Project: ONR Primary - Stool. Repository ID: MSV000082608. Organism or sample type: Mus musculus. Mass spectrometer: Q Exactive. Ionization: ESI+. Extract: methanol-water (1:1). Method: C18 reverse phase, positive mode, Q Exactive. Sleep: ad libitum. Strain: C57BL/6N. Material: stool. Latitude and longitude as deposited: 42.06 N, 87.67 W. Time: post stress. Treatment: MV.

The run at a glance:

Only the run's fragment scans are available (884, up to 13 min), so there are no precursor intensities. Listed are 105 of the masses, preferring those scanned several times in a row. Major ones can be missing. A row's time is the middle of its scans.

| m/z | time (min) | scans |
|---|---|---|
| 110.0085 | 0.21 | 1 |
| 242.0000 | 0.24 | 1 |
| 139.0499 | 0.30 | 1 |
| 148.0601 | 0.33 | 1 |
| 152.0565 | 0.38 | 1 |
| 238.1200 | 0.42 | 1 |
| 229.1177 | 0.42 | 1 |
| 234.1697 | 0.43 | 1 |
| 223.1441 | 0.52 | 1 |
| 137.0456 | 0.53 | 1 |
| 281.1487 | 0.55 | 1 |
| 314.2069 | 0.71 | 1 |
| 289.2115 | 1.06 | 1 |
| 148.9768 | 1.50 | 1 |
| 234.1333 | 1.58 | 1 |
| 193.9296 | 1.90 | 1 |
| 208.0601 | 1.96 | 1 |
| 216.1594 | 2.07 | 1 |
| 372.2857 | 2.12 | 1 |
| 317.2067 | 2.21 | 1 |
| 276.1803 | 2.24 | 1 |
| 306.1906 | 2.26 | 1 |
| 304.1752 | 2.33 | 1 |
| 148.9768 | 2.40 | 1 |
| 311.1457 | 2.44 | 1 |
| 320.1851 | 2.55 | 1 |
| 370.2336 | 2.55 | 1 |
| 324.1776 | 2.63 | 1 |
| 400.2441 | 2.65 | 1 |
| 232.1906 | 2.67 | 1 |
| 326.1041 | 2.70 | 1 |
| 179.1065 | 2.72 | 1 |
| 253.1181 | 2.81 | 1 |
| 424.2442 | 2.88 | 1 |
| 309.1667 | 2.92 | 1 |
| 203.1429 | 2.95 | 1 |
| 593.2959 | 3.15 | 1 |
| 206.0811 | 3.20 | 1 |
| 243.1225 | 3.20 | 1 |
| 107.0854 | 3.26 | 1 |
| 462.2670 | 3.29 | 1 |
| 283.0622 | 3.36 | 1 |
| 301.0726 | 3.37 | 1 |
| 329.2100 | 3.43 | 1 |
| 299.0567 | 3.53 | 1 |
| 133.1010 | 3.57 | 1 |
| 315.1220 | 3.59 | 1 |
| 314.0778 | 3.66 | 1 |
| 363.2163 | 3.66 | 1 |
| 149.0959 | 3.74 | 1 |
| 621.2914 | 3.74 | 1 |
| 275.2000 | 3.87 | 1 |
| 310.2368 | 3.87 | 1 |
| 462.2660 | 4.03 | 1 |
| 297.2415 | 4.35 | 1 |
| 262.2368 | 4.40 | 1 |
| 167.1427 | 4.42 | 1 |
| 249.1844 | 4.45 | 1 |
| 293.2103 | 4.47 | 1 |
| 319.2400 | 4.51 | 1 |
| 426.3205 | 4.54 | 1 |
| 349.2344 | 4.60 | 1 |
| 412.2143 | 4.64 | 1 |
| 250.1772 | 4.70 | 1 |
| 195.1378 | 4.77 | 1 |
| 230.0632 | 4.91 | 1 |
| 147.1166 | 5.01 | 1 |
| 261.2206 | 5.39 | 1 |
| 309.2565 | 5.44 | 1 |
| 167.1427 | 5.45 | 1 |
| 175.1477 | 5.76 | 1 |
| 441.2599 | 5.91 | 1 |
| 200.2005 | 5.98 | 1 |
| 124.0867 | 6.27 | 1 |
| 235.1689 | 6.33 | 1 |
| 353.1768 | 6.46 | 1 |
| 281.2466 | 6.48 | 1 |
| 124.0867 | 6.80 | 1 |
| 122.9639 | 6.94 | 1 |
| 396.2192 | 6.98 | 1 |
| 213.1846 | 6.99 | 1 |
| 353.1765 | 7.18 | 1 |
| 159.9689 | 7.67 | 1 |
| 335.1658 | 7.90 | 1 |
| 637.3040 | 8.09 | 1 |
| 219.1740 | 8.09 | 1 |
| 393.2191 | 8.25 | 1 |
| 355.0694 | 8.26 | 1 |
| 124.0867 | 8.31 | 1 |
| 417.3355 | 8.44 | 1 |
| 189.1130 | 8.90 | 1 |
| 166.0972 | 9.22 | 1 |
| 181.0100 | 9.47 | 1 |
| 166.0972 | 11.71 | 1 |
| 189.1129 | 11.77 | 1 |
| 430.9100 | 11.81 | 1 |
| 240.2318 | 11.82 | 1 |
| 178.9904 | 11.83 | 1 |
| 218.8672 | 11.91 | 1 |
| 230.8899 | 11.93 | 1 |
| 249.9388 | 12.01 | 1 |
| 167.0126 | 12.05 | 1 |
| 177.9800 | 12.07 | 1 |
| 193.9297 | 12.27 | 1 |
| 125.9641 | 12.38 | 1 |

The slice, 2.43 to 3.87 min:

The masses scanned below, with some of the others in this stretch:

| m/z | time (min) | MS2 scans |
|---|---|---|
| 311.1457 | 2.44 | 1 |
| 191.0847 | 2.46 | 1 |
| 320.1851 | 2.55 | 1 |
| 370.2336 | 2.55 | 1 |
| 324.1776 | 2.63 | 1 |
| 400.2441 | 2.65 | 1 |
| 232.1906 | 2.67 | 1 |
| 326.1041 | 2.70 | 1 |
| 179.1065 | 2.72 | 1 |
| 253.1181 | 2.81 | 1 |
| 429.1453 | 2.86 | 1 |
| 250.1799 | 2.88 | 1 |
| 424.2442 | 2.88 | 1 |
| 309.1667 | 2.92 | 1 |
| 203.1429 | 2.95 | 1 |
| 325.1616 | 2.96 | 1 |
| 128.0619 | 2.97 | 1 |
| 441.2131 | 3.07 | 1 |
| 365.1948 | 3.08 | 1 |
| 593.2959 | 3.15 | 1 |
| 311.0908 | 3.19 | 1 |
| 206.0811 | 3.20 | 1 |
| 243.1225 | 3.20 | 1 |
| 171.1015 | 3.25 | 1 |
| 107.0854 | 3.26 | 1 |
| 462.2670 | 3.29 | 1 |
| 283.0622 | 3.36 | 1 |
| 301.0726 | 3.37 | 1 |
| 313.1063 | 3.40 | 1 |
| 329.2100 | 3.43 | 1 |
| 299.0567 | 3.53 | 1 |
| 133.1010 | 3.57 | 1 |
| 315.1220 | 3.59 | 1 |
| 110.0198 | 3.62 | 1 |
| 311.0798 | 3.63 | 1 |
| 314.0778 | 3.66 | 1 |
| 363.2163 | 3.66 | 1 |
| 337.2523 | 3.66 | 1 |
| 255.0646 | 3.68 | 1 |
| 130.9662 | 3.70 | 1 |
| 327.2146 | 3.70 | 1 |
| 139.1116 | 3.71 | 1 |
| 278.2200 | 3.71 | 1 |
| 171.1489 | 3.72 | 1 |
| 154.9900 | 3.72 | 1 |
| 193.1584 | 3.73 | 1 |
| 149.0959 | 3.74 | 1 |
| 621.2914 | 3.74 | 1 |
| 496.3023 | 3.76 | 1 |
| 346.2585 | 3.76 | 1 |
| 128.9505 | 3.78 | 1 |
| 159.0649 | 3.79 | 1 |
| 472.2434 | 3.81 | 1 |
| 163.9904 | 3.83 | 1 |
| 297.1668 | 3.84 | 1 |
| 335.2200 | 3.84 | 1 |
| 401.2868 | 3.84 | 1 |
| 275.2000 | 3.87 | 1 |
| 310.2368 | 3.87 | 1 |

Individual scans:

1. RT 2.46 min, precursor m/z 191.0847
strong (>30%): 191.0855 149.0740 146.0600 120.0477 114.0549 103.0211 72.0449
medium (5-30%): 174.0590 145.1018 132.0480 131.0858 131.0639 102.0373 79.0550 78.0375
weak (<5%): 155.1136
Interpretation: Peaks explained: 114.0549 C5H8NO2+, 103.0211 C4H7OS+. Likely formula C7H14N2O2S ([M+H]+, ion C7H15N2O2S+). Confidence 0.82. Likely class: Carboxylic acids and derivatives.
Structure candidates for C7H14N2O2S [M+H]+, most likely first: S-[2-(3-aminopropanoylamino)ethyl] ethanethioate, CC(=O)SCCNC(=O)CCN 0.24 | 3-acetamido-N-(2-sulfanylethyl)propanamide, CC(=O)NCCC(=O)NCCS 0.05 | CC(=O)NCCC(=O)SCCN (in silico) 0.04 | none of these 0.67

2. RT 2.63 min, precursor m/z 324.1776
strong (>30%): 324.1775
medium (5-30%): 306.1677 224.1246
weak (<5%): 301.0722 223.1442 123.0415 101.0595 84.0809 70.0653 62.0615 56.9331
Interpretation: Fragment formulas: 306.1677 C15H25NNaO4+, 224.1246 C10H19NNaO3+, 101.0595 C5H9O2+. Ion formula C15H27NNaO5+; adduct and structure open. Confidence 0.91.

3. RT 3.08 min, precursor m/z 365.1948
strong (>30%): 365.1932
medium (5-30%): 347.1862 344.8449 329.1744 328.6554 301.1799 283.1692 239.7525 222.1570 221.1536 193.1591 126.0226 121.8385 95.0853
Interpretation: Ion formula C20H29O6+; adduct and structure open. Confidence 0.96.

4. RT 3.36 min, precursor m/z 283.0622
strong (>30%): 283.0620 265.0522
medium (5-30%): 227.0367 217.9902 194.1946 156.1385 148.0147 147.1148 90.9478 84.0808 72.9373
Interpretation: Precursor loses H2O to 265.0522. No formula scored well. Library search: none.

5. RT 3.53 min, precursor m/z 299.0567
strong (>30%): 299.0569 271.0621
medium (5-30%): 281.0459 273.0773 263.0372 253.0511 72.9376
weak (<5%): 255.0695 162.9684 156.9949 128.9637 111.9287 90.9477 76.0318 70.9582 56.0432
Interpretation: Precursor loses H2O to 281.0459, CO to 271.0621, CH2O2 to 253.0511. No formula scored well. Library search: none.

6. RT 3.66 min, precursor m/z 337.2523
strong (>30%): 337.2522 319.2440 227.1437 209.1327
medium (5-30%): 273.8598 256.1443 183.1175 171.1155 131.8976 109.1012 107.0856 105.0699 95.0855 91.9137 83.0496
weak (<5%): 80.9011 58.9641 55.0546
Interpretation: Fragment formulas: 227.1437 C16H19O+, 209.1327 C16H17+, 183.1175 C14H15+, 95.0855 C7H11+. Best ion formula, uncertain: C24H33O+. Confidence 0.84.

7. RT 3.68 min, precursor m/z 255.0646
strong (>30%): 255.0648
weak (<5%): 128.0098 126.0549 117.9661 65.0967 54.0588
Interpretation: Best ion formula, uncertain: C15H11O4+. Possibly formed in the source.

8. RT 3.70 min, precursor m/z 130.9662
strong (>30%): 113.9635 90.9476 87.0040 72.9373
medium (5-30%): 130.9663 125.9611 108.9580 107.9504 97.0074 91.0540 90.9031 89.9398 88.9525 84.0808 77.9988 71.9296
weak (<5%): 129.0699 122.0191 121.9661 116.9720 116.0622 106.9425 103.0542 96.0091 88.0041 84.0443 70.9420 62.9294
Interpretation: Reads as inorganic or metal-containing ion. Confidence 0.80.

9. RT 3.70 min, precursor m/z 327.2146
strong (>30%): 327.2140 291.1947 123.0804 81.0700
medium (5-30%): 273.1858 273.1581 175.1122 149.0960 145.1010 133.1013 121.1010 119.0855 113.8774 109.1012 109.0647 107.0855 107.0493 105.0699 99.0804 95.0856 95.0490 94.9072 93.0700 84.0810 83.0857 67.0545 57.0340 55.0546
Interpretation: Assigned product ions: 291.1947 C18H27O3+, 149.0960 C10H13O+, 123.0804 C8H11O+, 109.0647 C7H9O+, 81.0700 C6H9+, 67.0545 C5H7+. Ion formula C18H31O5+; adduct and structure open. Confidence 1.00.

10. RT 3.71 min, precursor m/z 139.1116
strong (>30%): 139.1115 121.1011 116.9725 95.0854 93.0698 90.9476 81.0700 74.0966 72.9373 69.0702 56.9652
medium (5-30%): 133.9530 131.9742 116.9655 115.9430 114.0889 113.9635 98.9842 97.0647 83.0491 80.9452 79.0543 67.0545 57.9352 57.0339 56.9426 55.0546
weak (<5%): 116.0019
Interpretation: Precursor loses H2O to 121.1011, C3H6 to 97.0647, C2H6O to 93.0698, C4H8 to 83.0491. Fragment formulas: 95.0854 C7H11+, 93.0698 C7H9+. Ion formula C9H15O+; adduct and structure open.

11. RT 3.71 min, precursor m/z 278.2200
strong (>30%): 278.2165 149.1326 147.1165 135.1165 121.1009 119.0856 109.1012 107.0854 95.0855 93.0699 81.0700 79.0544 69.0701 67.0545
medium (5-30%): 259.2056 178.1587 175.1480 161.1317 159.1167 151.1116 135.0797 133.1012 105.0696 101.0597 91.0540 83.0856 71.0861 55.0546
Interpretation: Low-mass fragments fit 109.1012 C8H13+, 95.0855 C7H11+, 81.0700 C6H9+, 69.0701 C5H9+, 67.0545 C5H7+. No formula scored well. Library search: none.

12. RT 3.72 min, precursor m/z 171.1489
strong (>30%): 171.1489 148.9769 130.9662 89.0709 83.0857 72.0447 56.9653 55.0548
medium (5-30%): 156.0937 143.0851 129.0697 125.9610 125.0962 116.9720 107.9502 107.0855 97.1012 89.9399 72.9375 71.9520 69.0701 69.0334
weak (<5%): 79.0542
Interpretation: Fragment formulas: 89.0709 C3H9N2O+, 83.0857 C6H11+, 72.0447 C3H6NO+, 55.0548 C4H7+. [M+H]+ of C9H18N2O; best candidate, uncertain: 3-Cyclohexyl-1,1-dimethylurea, CN(C)C(=O)NC1CCCCC1.

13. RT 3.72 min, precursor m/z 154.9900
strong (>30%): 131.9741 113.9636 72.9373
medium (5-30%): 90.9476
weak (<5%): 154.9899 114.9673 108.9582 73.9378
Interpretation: Reads as inorganic or metal-containing ion. Confidence 0.80.

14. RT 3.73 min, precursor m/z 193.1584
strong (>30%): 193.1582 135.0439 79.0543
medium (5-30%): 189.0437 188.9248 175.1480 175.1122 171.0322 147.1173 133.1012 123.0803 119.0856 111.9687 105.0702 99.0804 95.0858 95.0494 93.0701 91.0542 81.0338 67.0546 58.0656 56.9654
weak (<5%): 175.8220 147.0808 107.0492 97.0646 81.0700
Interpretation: Fragment formulas: 133.1012 C10H13+, 119.0856 C9H11+, 105.0702 C8H9+, 95.0494 C6H7O+, 81.0338 C5H5O+, 79.0543 C6H7+. Ion formula C13H21O+; adduct and structure open.

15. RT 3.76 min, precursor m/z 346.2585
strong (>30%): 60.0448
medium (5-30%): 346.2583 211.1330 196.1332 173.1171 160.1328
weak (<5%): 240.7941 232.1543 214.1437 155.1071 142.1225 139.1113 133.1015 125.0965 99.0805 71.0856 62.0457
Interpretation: Likely formula C18H35NO5 ([M+H]+, ion C18H36NO5+). A better scan would help confirm this. Confidence 0.73.

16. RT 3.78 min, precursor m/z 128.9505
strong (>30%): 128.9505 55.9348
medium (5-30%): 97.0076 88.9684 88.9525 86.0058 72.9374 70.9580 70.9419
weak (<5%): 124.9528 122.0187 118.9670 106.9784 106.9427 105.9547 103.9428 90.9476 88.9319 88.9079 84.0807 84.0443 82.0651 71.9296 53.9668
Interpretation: Reads as inorganic or metal-containing ion. Confidence 0.80.

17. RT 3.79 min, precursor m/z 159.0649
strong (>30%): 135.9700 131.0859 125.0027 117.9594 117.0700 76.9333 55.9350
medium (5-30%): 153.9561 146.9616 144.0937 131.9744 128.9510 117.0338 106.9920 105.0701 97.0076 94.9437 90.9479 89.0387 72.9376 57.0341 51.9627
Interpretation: Best ion formula, uncertain: C7H11O4+. A better scan would help confirm this. Much of the strong signal is not assigned to this ion.

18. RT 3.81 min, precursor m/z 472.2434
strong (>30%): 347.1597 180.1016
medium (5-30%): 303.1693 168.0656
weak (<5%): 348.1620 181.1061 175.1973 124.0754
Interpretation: Best ion formula, uncertain: C25H34N3O6+. This ion alone may not settle the call. Confidence 0.79.

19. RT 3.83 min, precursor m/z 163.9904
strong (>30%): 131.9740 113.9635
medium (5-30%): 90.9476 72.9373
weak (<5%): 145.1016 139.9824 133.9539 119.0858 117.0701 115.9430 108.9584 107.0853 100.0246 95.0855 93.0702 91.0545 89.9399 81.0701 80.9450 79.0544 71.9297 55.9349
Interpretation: Reads as inorganic or metal-containing ion. Confidence 0.80.

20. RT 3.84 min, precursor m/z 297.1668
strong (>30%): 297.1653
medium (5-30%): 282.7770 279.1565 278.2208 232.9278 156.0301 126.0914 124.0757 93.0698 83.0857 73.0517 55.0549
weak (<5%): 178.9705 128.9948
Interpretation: Precursor loses H2O to 279.1565. Best ion formula, uncertain: C14H26NaO5+. A better scan would help confirm this.

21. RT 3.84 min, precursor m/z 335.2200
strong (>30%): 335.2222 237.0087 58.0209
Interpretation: Best ion formula, uncertain: C20H31O4+. A better scan would help confirm this.

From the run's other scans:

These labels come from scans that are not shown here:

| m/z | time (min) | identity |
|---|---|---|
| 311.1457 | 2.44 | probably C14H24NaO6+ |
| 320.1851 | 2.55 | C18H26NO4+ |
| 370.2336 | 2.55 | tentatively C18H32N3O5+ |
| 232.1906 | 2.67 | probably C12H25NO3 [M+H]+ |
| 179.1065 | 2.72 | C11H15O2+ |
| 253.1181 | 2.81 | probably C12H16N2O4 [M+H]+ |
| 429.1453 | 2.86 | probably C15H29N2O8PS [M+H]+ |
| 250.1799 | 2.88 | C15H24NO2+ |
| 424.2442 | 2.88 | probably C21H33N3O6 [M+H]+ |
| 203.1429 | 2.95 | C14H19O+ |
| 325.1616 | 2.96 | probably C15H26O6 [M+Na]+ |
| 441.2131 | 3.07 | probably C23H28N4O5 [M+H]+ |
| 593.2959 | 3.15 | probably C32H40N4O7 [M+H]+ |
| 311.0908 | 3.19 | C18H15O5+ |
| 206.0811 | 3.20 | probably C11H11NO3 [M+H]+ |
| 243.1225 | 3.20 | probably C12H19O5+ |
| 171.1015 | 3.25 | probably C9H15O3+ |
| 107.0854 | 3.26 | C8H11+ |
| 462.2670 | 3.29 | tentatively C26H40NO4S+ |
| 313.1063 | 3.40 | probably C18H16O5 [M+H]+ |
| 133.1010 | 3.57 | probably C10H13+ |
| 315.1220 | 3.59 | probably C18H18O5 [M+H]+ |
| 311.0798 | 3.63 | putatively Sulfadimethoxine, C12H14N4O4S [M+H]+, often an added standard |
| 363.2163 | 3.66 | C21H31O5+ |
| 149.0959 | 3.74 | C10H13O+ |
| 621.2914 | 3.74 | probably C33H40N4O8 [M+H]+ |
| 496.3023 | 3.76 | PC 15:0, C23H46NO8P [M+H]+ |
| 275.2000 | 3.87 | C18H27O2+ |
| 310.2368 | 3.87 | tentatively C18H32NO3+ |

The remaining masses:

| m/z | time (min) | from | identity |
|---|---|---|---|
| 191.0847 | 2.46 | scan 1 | probably C7H14N2O2S [M+H]+ |
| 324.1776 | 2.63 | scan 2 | C15H27NNaO5+ |
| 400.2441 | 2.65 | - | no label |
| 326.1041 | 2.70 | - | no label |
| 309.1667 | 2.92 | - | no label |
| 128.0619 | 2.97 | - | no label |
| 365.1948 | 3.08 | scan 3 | C20H29O6+ |
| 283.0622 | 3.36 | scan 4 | no label |
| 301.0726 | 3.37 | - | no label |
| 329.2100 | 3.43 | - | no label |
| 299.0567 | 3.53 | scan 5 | no label |
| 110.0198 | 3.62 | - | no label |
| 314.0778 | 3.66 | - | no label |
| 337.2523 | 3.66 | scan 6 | tentatively C24H33O+ |
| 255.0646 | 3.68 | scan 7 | tentatively C15H11O4+ |
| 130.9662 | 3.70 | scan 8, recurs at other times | probably an inorganic or metal-containing ion (perhaps background, or a peak's tail) |
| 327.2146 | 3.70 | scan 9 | C18H31O5+ |
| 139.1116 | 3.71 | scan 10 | probably C9H15O+ |
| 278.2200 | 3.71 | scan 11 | no label |
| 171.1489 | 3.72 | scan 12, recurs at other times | tentatively 3-Cyclohexyl-1,1-dimethylurea, C9H18N2O [M+H]+ (perhaps background, or a peak's tail) |
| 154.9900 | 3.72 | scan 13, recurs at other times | probably an inorganic or metal-containing ion (perhaps background, or a peak's tail) |
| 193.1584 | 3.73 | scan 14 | probably C13H21O+ |
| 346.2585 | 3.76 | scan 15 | probably C18H35NO5 [M+H]+ |
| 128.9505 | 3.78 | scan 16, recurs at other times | probably an inorganic or metal-containing ion (perhaps background, or a peak's tail) |
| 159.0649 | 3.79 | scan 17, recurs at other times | tentatively C7H11O4+ (the spectrum may be mixed) (perhaps background, or a peak's tail) |
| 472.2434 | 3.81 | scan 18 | tentatively C25H34N3O6+ |
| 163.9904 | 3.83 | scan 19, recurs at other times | probably an inorganic or metal-containing ion (perhaps background, or a peak's tail) |
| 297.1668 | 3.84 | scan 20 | tentatively C14H26NaO5+ |
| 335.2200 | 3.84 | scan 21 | tentatively C20H31O4+ |
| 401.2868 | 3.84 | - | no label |